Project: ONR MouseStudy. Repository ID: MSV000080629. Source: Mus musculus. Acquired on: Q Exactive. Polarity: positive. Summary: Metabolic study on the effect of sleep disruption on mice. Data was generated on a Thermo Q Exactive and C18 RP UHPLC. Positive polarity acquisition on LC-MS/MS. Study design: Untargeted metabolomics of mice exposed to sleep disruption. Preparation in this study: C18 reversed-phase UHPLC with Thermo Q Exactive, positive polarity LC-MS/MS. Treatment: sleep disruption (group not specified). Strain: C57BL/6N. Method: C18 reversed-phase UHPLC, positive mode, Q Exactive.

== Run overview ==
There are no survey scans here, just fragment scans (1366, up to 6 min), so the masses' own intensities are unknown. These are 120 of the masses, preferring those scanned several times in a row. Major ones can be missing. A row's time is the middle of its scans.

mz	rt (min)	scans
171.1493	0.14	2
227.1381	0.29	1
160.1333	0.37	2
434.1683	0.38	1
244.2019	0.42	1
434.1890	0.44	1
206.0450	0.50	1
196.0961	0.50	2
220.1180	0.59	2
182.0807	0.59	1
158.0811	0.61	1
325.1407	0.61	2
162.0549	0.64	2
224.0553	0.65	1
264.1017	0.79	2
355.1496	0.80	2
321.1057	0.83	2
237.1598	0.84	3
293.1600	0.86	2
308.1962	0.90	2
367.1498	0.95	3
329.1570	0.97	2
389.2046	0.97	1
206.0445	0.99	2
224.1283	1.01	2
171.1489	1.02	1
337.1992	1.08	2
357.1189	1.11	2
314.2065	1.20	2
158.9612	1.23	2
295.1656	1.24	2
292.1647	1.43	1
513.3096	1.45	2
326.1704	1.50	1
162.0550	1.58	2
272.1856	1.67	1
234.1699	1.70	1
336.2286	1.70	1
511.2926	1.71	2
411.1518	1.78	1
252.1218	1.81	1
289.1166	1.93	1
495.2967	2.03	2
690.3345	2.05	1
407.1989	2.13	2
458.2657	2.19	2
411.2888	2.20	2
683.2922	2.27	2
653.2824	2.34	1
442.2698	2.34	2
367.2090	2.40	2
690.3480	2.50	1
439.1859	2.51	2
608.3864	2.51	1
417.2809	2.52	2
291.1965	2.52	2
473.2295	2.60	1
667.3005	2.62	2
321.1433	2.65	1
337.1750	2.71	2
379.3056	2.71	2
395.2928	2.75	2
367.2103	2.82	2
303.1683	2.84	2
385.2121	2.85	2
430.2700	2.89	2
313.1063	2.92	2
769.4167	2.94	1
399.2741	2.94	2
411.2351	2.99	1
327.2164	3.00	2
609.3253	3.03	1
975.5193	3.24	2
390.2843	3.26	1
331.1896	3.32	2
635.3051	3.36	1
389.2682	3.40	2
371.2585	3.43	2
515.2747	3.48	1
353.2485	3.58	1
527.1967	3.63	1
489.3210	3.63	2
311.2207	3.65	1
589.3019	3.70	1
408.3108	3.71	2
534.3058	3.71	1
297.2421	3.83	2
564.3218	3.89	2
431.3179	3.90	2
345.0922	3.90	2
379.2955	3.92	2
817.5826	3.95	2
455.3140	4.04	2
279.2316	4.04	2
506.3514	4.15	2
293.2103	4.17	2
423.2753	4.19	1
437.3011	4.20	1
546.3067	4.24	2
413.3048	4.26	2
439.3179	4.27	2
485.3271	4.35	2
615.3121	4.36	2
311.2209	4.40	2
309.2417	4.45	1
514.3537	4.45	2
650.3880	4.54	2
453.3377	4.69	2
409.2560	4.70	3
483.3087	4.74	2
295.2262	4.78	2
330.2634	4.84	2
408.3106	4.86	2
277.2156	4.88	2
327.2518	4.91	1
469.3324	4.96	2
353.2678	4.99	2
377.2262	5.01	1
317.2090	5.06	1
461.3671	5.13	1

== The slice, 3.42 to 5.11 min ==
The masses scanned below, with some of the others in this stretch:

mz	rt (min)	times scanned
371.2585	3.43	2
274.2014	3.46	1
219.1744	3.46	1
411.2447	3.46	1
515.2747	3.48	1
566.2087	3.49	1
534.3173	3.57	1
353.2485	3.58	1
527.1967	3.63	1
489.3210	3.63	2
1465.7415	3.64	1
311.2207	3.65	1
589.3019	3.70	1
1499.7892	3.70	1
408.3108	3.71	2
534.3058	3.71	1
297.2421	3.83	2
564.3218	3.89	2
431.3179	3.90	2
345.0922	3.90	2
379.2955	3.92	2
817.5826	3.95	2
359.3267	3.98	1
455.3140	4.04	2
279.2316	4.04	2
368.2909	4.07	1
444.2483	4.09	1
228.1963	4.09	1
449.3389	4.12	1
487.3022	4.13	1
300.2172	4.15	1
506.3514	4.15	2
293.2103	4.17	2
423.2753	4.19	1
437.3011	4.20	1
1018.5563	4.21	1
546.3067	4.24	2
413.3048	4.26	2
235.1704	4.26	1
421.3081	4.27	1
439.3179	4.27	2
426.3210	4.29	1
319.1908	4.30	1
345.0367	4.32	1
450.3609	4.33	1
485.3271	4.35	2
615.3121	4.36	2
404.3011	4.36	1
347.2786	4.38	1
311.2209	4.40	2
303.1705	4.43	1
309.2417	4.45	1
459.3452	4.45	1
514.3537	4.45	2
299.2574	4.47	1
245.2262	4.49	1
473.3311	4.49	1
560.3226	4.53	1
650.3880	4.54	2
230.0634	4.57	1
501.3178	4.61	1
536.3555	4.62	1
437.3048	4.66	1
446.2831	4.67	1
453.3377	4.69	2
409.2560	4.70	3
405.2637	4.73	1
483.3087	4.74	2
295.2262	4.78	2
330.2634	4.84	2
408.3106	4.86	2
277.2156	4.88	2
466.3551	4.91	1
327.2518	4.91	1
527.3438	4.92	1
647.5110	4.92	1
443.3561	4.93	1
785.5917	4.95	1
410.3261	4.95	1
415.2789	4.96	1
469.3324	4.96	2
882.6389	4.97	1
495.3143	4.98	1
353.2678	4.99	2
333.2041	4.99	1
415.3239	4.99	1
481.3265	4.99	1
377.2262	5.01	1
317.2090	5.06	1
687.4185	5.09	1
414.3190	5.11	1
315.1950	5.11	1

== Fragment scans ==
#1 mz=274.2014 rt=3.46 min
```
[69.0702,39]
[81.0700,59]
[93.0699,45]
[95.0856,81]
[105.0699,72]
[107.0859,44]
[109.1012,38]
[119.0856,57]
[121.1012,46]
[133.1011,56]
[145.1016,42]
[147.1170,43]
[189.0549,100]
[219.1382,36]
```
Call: Tentative composition C14H28NO4+.
Peaks:
69.0702 C5H9+
81.0700 C6H9+ (loss of C8H19NO4)
93.0699 C7H9+
95.0856 C7H11+ (loss of C7H17NO4)
105.0699 C8H9+
107.0859 C8H11+
109.1012 C8H13+ (loss of C6H15NO4)
119.0856 C9H11+
145.1016 C11H13+
147.1170 C11H15+

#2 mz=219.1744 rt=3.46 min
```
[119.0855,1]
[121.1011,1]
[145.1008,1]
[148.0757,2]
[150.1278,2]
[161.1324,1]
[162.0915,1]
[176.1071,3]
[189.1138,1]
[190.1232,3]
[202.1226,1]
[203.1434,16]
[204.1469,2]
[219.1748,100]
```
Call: Likely formula C15H22O ([M+H]+, ion C15H23O+).
Peaks:
119.0855 C9H11+ (loss of C6H12O)
145.1008 C11H13+ (loss of C4H10O)
161.1324 C12H17+ (loss of C3H6O)
203.1434 C14H19O+ (loss of CH4)
219.1748 C15H23O+ precursor
Possible structures for C15H22O [M+H]+ (probability):
3,5-Di-tert-butylbenzaldehyde, CC(C)(C)c1cc(C=O)cc(C(C)(C)C)c1 (0.25)
none of these (0.75)

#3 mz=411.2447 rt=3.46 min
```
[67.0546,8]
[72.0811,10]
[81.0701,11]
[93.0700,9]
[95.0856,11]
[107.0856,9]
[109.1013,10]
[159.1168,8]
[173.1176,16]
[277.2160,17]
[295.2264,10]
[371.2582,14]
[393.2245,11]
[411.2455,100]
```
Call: By mass alone: 159.1168 C12H15+, 109.1013 C8H13+, 107.0856 C8H11+, 95.0856 C7H11+, 93.0700 C7H9+, 81.0701 C6H9+, 72.0811 C4H10N+, 67.0546 C5H7+. Formula: undetermined. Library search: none.

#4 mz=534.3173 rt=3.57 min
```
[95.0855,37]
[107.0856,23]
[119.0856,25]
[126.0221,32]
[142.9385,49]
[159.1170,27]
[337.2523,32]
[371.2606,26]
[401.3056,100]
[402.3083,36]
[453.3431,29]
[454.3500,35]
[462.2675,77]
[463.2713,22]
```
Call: Mass differences fit HPO3 to 454.3500. By mass alone: 159.1170 C12H15+, 119.0856 C9H11+, 107.0856 C8H11+, 95.0855 C7H11+. Formula: undetermined. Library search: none.

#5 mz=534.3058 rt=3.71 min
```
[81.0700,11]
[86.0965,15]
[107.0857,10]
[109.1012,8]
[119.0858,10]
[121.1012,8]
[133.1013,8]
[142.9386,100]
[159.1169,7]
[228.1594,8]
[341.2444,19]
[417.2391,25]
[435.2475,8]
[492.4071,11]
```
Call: By mass alone: 159.1169 C12H15+, 119.0858 C9H11+, 109.1012 C8H13+, 107.0857 C8H11+, 86.0965 C5H12N+, 81.0700 C6H9+. Formula: undetermined. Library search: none.

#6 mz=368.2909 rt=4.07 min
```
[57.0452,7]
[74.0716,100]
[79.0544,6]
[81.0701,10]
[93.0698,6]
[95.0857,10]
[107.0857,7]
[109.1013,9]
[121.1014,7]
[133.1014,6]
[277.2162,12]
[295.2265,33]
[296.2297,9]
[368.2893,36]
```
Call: Tentative composition C20H38N3O3+.
Peaks:
57.0452 C2H5N2+
79.0544 C6H7+
81.0701 C6H9+
93.0698 C7H9+
95.0857 C7H11+
107.0857 C8H11+
109.1013 C8H13+
277.2162 C18H29O2+ (loss of C2H9N3O)
295.2265 C18H31O3+ (loss of C2H7N3)
368.2893 C20H38N3O3+ precursor
Possible structures for C20H37N3O3 [M+H]+ (probability):
C=C(CCCO)C1CCC(C)(O)C2CCC(O)(CCNC(=N)NC)C2C1 (0.23)
none of these (0.77)

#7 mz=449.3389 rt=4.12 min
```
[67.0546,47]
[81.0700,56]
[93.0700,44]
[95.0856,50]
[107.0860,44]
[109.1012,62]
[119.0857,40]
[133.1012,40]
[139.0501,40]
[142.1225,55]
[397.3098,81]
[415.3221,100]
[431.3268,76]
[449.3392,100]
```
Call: Tentative composition C26H45N2O4+. This scan alone may not settle the call.
Peaks:
67.0546 C5H7+
81.0700 C6H9+
93.0700 C7H9+
95.0856 C7H11+
107.0860 C8H11+
109.1012 C8H13+
119.0857 C9H11+
139.0501 C6H7N2O2+
142.1225 C8H16NO+
431.3268 C26H43N2O3+ (loss of H2O)
449.3392 C26H45N2O4+ precursor

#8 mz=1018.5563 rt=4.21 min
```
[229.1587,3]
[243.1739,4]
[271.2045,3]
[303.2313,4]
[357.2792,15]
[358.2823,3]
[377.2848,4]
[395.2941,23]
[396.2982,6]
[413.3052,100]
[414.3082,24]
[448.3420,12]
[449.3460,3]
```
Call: Tentative composition C50H84NO20+. Likely class: Steroids and steroid derivatives.
Peaks:
243.1739 C17H23O+
357.2792 C24H37O2+
377.2848 C27H37O+
395.2941 C27H39O2+
413.3052 C27H41O3+
448.3420 C27H46NO4+

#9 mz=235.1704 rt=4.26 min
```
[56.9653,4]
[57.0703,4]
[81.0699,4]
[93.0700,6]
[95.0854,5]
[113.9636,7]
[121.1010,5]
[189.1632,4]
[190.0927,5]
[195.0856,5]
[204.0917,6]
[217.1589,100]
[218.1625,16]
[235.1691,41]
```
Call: [M+H]+ of C15H22O2; a weak lead is Valerenic acid, CC(=CC1CCC(C)C2CCC(C)=C12)C(=O)O or something close to it.
Peaks:
93.0700 C7H9+ (loss of C8H14O2)
95.0854 C7H11+ (loss of C8H12O2)
217.1589 C15H21O+ (loss of H2O)
235.1691 C15H23O2+ precursor
Possible structures for C15H22O2 [M+H]+ (probability):
Valerenic acid, CC(=CC1CCC(C)C2CCC(C)=C12)C(=O)O (0.42)
none of these (0.58)

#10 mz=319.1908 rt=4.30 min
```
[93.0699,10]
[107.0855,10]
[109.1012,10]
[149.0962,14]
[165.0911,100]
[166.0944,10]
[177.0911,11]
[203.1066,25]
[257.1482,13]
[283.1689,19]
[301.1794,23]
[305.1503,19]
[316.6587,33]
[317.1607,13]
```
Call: Likely formula C19H26O4 ([M+H]+, ion C19H27O4+).
Peaks:
93.0699 C7H9+
107.0855 C8H11+
109.1012 C8H13+
149.0962 C10H13O+ (loss of C9H14O3)
165.0911 C10H13O2+ (loss of C9H14O2)
177.0911 C11H13O2+ (loss of C8H14O2)
203.1066 C13H15O2+ (loss of C6H12O2)
283.1689 C19H23O2+ (loss of 2 H2O)
301.1794 C19H25O3+ (loss of H2O)

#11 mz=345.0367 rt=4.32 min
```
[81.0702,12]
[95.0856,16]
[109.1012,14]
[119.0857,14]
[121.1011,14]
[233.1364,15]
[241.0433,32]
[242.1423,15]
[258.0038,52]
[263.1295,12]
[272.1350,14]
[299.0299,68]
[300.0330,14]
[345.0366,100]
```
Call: Likely formula C16H12N2O3S2 ([M+H]+, ion C16H13N2O3S2+).

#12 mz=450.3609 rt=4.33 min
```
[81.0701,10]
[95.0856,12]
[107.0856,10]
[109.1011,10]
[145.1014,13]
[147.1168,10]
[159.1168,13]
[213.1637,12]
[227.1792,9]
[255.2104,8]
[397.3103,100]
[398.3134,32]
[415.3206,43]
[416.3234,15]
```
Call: Likely formula C27H44O4 ([M+NH4]+, ion C27H48NO4+). Likely class: Steroids and steroid derivatives.
Peaks:
81.0701 C6H9+
95.0856 C7H11+
107.0856 C8H11+
109.1011 C8H13+
145.1014 C11H13+
147.1168 C11H15+
159.1168 C12H15+
213.1637 C16H21+
227.1792 C17H23+
397.3103 C27H41O2+ (loss of 2 H2O + NH3)
415.3206 C27H43O3+ (loss of H2O + NH3)
Possible structures for C27H44O4 [M+NH4]+ (probability):
3beta,7alpha-Dihydroxy-5-cholestenoate, CC(CCCC(C)C1CCC2C3C(O)C=C4CC(O)CCC4(C)C3CCC12C)C(=O)O (0.17)
CC(CCCC(C)C1CCC2C3=CCC4CC(O)CCC4(C)C3CC(O)C21C)C(=O)O (in silico) (0.03)
none of these (0.80)

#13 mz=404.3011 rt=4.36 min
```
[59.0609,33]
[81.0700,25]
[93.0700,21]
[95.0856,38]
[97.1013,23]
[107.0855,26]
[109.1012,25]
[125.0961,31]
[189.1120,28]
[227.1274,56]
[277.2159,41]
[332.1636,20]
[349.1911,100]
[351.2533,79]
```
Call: Likely formula C21H38O6 ([M+NH4]+, ion C21H42NO6+).
Peaks:
81.0700 C6H9+
93.0700 C7H9+
95.0856 C7H11+
97.1013 C7H13+
107.0855 C8H11+
109.1012 C8H13+
125.0961 C8H13O+
189.1120 C9H17O4+
277.2159 C18H29O2+
351.2533 C21H35O4+ (loss of 2 H2O + NH3)

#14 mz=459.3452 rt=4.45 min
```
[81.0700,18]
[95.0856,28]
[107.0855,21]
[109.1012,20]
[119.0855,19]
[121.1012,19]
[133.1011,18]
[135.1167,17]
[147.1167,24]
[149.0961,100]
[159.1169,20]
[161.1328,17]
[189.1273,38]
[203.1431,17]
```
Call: Tentative composition C29H47O4+.
Peaks:
81.0700 C6H9+
95.0856 C7H11+
107.0855 C8H11+
109.1012 C8H13+
119.0855 C9H11+
135.1167 C10H15+
147.1167 C11H15+
149.0961 C10H13O+
159.1169 C12H15+
161.1328 C12H17+
189.1273 C13H17O+
203.1431 C14H19O+

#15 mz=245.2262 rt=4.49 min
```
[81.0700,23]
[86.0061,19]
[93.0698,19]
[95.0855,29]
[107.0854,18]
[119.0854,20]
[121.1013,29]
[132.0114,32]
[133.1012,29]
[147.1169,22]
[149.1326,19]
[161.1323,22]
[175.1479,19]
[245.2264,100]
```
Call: The ion is C18H29+.
Peaks:
81.0700 C6H9+ (loss of C12H20)
93.0698 C7H9+ (loss of C11H20)
95.0855 C7H11+ (loss of C11H18)
107.0854 C8H11+ (loss of C10H18)
119.0854 C9H11+ (loss of C9H18)
147.1169 C11H15+ (loss of C7H14)
149.1326 C11H17+ (loss of C7H12)
161.1323 C12H17+ (loss of C6H12)
175.1479 C13H19+ (loss of C5H10)
245.2264 C18H29+ precursor
Possible structures for C18H30O [M+H-H2O]+ (probability):
octadeca-7,9,12,15-tetraen-6-ol, CCC=CCC=CCC=CC=CC(O)CCCCC (0.44)
octadeca-3,6,10,12-tetraen-9-ol, CCC=CCC=CCC(O)C=CC=CCCCCC (0.06)
octadeca-4,6,9,12-tetraen-3-ol, CCCCCC=CCC=CCC=CC=CC(O)CC (0.04)
none of these (0.46)

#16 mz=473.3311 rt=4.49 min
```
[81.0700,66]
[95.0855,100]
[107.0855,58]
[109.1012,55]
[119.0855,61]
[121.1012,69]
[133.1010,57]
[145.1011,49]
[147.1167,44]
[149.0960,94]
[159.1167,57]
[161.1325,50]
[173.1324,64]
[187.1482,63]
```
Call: By mass alone: 173.1324 C13H17+, 161.1325 C12H17+, 159.1167 C12H15+, 147.1167 C11H15+, 145.1011 C11H13+, 119.0855 C9H11+, 109.1012 C8H13+, 107.0855 C8H11+, 95.0855 C7H11+, 81.0700 C6H9+. Formula: undetermined. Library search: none.

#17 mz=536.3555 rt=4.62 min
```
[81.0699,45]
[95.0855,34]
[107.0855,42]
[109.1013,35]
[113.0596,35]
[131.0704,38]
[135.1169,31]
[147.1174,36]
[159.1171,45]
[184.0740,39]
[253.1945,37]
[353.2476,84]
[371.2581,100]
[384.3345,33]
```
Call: By mass alone: 159.1171 C12H15+, 147.1174 C11H15+, 135.1169 C10H15+, 109.1013 C8H13+, 107.0855 C8H11+, 95.0855 C7H11+, 81.0699 C6H9+. Formula: undetermined. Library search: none.

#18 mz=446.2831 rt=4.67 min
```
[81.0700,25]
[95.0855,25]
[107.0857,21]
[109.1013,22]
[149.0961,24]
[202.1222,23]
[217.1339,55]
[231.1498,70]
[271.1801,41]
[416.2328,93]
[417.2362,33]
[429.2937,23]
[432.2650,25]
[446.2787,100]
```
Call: By mass alone: 109.1013 C8H13+, 107.0857 C8H11+, 95.0855 C7H11+, 81.0700 C6H9+. Formula: undetermined. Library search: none.

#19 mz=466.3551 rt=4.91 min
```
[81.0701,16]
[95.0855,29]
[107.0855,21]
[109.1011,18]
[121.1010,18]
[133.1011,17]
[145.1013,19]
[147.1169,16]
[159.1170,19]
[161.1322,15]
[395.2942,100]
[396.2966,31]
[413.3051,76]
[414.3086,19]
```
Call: Tentative composition C27H48NO5+. This scan alone may not settle the call.
Peaks:
81.0701 C6H9+
95.0855 C7H11+
107.0855 C8H11+
109.1011 C8H13+
145.1013 C11H13+
147.1169 C11H15+
159.1170 C12H15+
161.1322 C12H17+
395.2942 C27H39O2+
413.3051 C27H41O3+ (loss of 2 H2O + NH3)

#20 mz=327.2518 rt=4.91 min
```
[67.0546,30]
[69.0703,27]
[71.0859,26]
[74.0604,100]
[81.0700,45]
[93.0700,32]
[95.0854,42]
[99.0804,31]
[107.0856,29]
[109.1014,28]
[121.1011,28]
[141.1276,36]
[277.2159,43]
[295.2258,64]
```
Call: Likely formula C19H34O4 ([M+H]+, ion C19H35O4+). Likely class: Fatty Acyls.
Peaks:
67.0546 C5H7+
69.0703 C5H9+
71.0859 C5H11+
81.0700 C6H9+
93.0700 C7H9+
95.0854 C7H11+
99.0804 C6H11O+
107.0856 C8H11+
109.1014 C8H13+
141.1276 C9H17O+ (loss of C10H18O3)
277.2159 C18H29O2+
295.2258 C18H31O3+ (loss of CH4O)
Possible structures for C19H34O4 [M+H]+ (probability):
CCCCCC(=O)CCCC(=O)CCCCCCCC(=O)OC (in silico) (0.12)
none of these (0.88)

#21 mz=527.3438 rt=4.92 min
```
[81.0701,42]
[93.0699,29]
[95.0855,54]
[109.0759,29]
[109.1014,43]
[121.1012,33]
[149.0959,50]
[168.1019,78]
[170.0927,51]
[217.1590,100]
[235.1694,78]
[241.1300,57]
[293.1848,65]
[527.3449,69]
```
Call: By mass alone: 109.1014 C8H13+, 109.0759 C6H9N2+, 95.0855 C7H11+, 93.0699 C7H9+, 81.0701 C6H9+. Formula: undetermined. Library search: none.

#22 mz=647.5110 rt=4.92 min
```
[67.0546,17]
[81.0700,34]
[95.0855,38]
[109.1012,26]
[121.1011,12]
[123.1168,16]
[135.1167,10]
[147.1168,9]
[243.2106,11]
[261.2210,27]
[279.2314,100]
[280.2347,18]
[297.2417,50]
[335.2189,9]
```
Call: Tentative composition C36H71O9+. This ion alone may not settle the call.
Peaks:
67.0546 C5H7+
81.0700 C6H9+
95.0855 C7H11+
109.1012 C8H13+
123.1168 C9H15+
135.1167 C10H15+
147.1168 C11H15+
243.2106 C18H27+
261.2210 C18H29O+
279.2314 C18H31O2+
297.2417 C18H33O3+

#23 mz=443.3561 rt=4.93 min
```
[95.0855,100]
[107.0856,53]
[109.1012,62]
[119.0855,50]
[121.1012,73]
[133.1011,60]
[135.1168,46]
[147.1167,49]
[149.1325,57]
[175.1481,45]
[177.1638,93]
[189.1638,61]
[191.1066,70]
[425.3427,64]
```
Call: By mass alone: 149.1325 C11H17+, 147.1167 C11H15+, 135.1168 C10H15+, 119.0855 C9H11+, 109.1012 C8H13+, 107.0856 C8H11+, 95.0855 C7H11+. Ranked ion formulas (unconfirmed): C26H51O3S+, score 0.29. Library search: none.

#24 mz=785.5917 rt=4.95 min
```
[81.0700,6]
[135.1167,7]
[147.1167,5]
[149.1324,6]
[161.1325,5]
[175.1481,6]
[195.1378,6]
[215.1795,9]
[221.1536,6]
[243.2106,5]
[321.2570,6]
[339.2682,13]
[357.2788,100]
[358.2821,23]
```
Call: The ion is C48H81O8+. This scan alone may not settle the call.
Peaks:
81.0700 C6H9+
135.1167 C10H15+
147.1167 C11H15+
149.1324 C11H17+
161.1325 C12H17+
175.1481 C13H19+
195.1378 C12H19O2+
215.1795 C16H23+
221.1536 C14H21O2+
243.2106 C18H27+
321.2570 C24H33+
339.2682 C24H35O+
357.2788 C24H37O2+

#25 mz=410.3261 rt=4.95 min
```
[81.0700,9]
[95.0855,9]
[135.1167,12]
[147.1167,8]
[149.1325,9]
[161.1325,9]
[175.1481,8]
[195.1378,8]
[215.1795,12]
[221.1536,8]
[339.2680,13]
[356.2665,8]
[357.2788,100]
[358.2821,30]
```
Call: Neutral formula C24H40O4 ([M+NH4]+); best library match Deoxycholic acid, SMILES C1CC2C(CC(O)C3(C)C(C(C)CCC(=O)O)CCC23)C2(C)CCC(O)CC12. Ambiguous: ChenoDeoxyCholic acid (CC(CCC(=O)O)C1CCC2C3C(O)CC4CC(O)CCC4(C)C3CCC12C) fits too.
Peaks:
81.0700 C6H9+
95.0855 C7H11+
135.1167 C10H15+
147.1167 C11H15+
149.1325 C11H17+
161.1325 C12H17+
175.1481 C13H19+
195.1378 C12H19O2+
215.1795 C16H23+
221.1536 C14H21O2+ (loss of C10H23NO2)
339.2680 C24H35O+
357.2788 C24H37O2+ (loss of 2 H2O + NH3)

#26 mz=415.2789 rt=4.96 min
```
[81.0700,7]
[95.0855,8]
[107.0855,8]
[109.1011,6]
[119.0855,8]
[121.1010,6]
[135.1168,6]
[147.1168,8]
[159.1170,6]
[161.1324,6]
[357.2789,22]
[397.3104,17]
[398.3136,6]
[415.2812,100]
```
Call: Appears at about the same time as scan 25, and the two masses fit one molecule, C24H40O4, as [M+NH4]+ there and [M+Na]+ here. [M+Na]+ of C24H40O4; probably Deoxycholic acid, CC(CCC(=O)O)C1CCC2C3CCC4CC(O)CCC4(C)C3CC(O)C12C or a near isomer. Likely class: Steroids and steroid derivatives.
Peaks:
81.0700 C6H9+
95.0855 C7H11+
107.0855 C8H11+
109.1011 C8H13+
119.0855 C9H11+
135.1168 C10H15+
147.1168 C11H15+
159.1170 C12H15+
161.1324 C12H17+
415.2812 C24H40NaO4+ precursor
Possible structures for C24H40O4 [M+Na]+ (probability):
Deoxycholic acid, CC(CCC(=O)O)C1CCC2C3CCC4CC(O)CCC4(C)C3CC(O)C12C (0.11)
1beta,3alpha-Dihydroxy-5beta-cholan-24-oic Acid, CC(CCC(=O)O)C1CCC2C3CCC4CC(O)CC(O)C4(C)C3CCC12C (0.10)
CC(CCC(=O)O)C1CCC2C3CCC4CC(O)CCC4(C)C3C(O)CC12C (0.09)
COC(=O)CC(C)C1CCC2C3C(O)CC4CC(O)CCC4(C)C3CCC12C (0.06)
CC(CCC(=O)O)C1CCC2C3C(CCC12C)C1(C)CCCCC1CC3(O)O (0.06)
none of these (0.58)

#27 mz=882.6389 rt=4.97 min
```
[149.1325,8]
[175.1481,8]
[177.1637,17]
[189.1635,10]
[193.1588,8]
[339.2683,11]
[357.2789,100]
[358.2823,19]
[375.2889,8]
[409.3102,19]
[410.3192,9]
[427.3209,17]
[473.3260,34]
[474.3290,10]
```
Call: Tentative composition C53H88NO9+.
Peaks:
149.1325 C11H17+
175.1481 C13H19+
177.1637 C13H21+
189.1635 C14H21+
193.1588 C13H21O+
339.2683 C24H35O+
357.2789 C24H37O2+
375.2889 C24H39O3+
409.3102 C28H41O2+
427.3209 C28H43O3+
473.3260 C29H45O5+

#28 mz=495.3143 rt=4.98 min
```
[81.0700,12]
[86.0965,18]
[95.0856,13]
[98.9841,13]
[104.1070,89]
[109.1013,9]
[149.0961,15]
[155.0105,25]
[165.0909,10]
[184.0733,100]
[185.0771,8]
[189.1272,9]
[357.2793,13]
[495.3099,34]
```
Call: By mass alone: 109.1013 C8H13+, 104.1070 C5H14NO+, 95.0856 C7H11+, 86.0965 C5H12N+, 81.0700 C6H9+. Formula: undetermined. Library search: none.

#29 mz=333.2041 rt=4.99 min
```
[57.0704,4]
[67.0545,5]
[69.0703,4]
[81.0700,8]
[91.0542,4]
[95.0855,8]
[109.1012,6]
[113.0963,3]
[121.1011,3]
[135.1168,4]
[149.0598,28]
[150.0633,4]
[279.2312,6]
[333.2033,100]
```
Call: Tentative composition C18H30NaO4+.
Peaks:
57.0704 C4H9+
67.0545 C5H7+
69.0703 C5H9+
81.0700 C6H9+
91.0542 C7H7+
95.0855 C7H11+
109.1012 C8H13+
113.0963 C7H13O+
135.1168 C10H15+ (loss of C8H15NaO4)
149.0598 C9H9O2+
333.2033 C18H30NaO4+ precursor

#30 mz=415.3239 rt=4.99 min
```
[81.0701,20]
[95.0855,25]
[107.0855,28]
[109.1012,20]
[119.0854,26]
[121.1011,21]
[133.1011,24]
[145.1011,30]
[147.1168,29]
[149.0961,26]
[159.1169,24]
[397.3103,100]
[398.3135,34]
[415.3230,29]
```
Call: [M+H-2H2O]+ of C27H46O5; probably trihydroxycholestanoic acid, CC(CCCC(C)C1CCC2C3C(O)CC4CC(O)CCC4(C)C3CC(O)C12C)C(=O)O or a near isomer. Likely class: Steroids and steroid derivatives.
Peaks:
81.0701 C6H9+
95.0855 C7H11+
107.0855 C8H11+
109.1012 C8H13+
119.0854 C9H11+
145.1011 C11H13+
147.1168 C11H15+
149.0961 C10H13O+
159.1169 C12H15+
397.3103 C27H41O2+ (loss of H2O)
415.3230 C27H43O3+ precursor
Possible structures for C27H46O5 [M+H-2H2O]+ (probability):
trihydroxycholestanoic acid, CC(CCCC(C)C1CCC2C3C(O)CC4CC(O)CCC4(C)C3CC(O)C12C)C(=O)O (0.20)
CC(CCCC(C)C1CC(O)C2C3C(O)CC4CC(O)CCC4(C)C3CCC12C)C(=O)O (0.06)
CCC1C(O)C2C(CC(O)C3(C)C(C(C)CC(C)C(=O)O)CCC23)C2(C)CCC(O)CC12 (0.04)
none of these (0.70)

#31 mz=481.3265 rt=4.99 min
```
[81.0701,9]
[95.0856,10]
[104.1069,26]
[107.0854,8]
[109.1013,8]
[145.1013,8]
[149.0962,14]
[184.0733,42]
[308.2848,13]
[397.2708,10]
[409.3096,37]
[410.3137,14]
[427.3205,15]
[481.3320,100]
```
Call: By mass alone: 145.1013 C11H13+, 109.1013 C8H13+, 107.0854 C8H11+, 104.1069 C5H14NO+, 95.0856 C7H11+, 81.0701 C6H9+. Formula: undetermined. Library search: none.

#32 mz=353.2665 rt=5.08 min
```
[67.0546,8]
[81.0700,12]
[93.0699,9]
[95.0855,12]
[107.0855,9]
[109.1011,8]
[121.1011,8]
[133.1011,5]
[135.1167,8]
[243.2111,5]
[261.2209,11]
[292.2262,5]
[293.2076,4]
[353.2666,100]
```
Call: Likely formula C21H36O4 ([M+H]+, ion C21H37O4+). This scan alone may not settle the call.
Peaks:
67.0546 C5H7+
81.0700 C6H9+
93.0699 C7H9+
95.0855 C7H11+
107.0855 C8H11+
109.1011 C8H13+
135.1167 C10H15+
243.2111 C18H27+
261.2209 C18H29O+ (loss of C3H8O3)
353.2666 C21H37O4+ precursor

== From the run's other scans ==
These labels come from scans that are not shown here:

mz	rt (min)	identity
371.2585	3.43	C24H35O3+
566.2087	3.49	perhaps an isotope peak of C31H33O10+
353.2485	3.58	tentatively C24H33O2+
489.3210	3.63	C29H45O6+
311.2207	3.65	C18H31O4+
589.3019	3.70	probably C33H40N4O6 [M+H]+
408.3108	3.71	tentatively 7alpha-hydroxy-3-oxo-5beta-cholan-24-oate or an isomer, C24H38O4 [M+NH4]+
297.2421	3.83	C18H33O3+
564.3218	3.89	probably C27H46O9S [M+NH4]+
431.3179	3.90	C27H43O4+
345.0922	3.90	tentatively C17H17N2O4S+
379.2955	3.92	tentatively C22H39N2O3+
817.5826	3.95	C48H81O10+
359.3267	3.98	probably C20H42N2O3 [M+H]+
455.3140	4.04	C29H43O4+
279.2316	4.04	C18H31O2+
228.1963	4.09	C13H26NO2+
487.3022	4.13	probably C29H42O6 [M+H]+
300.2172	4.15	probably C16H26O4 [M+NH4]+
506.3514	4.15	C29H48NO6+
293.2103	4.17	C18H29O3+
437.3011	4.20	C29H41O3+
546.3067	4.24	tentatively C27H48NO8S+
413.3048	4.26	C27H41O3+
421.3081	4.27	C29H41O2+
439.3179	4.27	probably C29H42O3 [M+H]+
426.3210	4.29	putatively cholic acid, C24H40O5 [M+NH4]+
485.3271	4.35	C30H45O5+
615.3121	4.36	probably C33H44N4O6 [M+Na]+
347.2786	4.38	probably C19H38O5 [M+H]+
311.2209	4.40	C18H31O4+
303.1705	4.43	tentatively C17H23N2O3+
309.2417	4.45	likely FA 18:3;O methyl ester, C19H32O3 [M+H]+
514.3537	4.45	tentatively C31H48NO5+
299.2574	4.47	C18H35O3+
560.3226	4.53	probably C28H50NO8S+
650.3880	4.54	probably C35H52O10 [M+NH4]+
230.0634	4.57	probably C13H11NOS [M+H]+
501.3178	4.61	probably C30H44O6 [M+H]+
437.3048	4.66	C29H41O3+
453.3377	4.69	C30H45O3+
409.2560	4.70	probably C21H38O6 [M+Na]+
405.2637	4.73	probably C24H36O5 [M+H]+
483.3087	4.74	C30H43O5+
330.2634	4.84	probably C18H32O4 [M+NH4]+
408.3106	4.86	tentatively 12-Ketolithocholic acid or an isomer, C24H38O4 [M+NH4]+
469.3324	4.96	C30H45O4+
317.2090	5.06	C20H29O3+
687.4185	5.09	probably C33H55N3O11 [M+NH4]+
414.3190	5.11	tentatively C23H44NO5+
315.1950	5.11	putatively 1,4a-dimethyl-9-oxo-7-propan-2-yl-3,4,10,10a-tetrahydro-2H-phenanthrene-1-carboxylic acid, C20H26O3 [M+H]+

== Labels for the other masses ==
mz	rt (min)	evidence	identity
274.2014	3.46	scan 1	tentatively C14H28NO4+
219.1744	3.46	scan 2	probably C15H22O [M+H]+
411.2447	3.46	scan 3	unlabelled
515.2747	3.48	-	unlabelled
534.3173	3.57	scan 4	unlabelled
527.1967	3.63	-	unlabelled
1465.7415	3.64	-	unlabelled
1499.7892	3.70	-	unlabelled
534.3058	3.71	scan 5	unlabelled
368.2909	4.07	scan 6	tentatively C20H38N3O3+
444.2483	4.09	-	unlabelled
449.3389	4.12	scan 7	tentatively C26H45N2O4+
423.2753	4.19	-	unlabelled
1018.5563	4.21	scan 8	tentatively C50H84NO20+
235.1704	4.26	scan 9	tentatively Valerenic acid or an isomer, C15H22O2 [M+H]+
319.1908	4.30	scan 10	probably C19H26O4 [M+H]+
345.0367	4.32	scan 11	probably C16H12N2O3S2 [M+H]+
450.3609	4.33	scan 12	probably C27H44O4 [M+NH4]+
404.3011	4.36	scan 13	probably C21H38O6 [M+NH4]+
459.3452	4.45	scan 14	tentatively C29H47O4+
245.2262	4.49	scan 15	C18H29+
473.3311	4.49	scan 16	unlabelled
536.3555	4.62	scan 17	unlabelled
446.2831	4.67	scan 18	unlabelled
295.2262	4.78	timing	probably [M+H-H2O]+ of the molecule that gives 330.2634 (C18H32O4)
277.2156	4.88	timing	probably [M+H-2H2O]+ of the molecule that gives 330.2634 (C18H32O4)
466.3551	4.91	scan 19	tentatively C27H48NO5+
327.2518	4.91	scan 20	probably C19H34O4 [M+H]+
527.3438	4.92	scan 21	unlabelled
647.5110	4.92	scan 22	tentatively C36H71O9+
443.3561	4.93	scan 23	unlabelled
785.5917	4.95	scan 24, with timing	probably [2M+H]+ of the molecule that gives 410.3261 (putatively Deoxycholic acid or an isomer)
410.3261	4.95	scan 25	putatively Deoxycholic acid or an isomer, C24H40O4 [M+NH4]+
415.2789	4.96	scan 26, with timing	probably [M+Na]+ of the molecule that gives 410.3261 (putatively Deoxycholic acid or an isomer)
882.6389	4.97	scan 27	tentatively C53H88NO9+
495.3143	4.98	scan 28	unlabelled
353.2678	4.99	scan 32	probably C21H36O4 [M+H]+
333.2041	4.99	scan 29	tentatively C18H30NaO4+
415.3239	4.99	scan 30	likely trihydroxycholestanoic acid or an isomer, C27H46O5 [M+H-2H2O]+
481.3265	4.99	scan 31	unlabelled
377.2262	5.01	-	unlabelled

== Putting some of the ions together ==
- At 4.84 min, 3 masses probably come from one molecule, C18H32O4: 330.2634 [M+NH4]+, 295.2262 [M+H-H2O]+ and 277.2156 [M+H-2H2O]+.
- At 4.95 min, 3 masses probably come from one molecule, putatively Deoxycholic acid or an isomer (C24H40O4): 410.3261 [M+NH4]+, 415.2789 [M+Na]+ and 785.5917 [2M+H]+.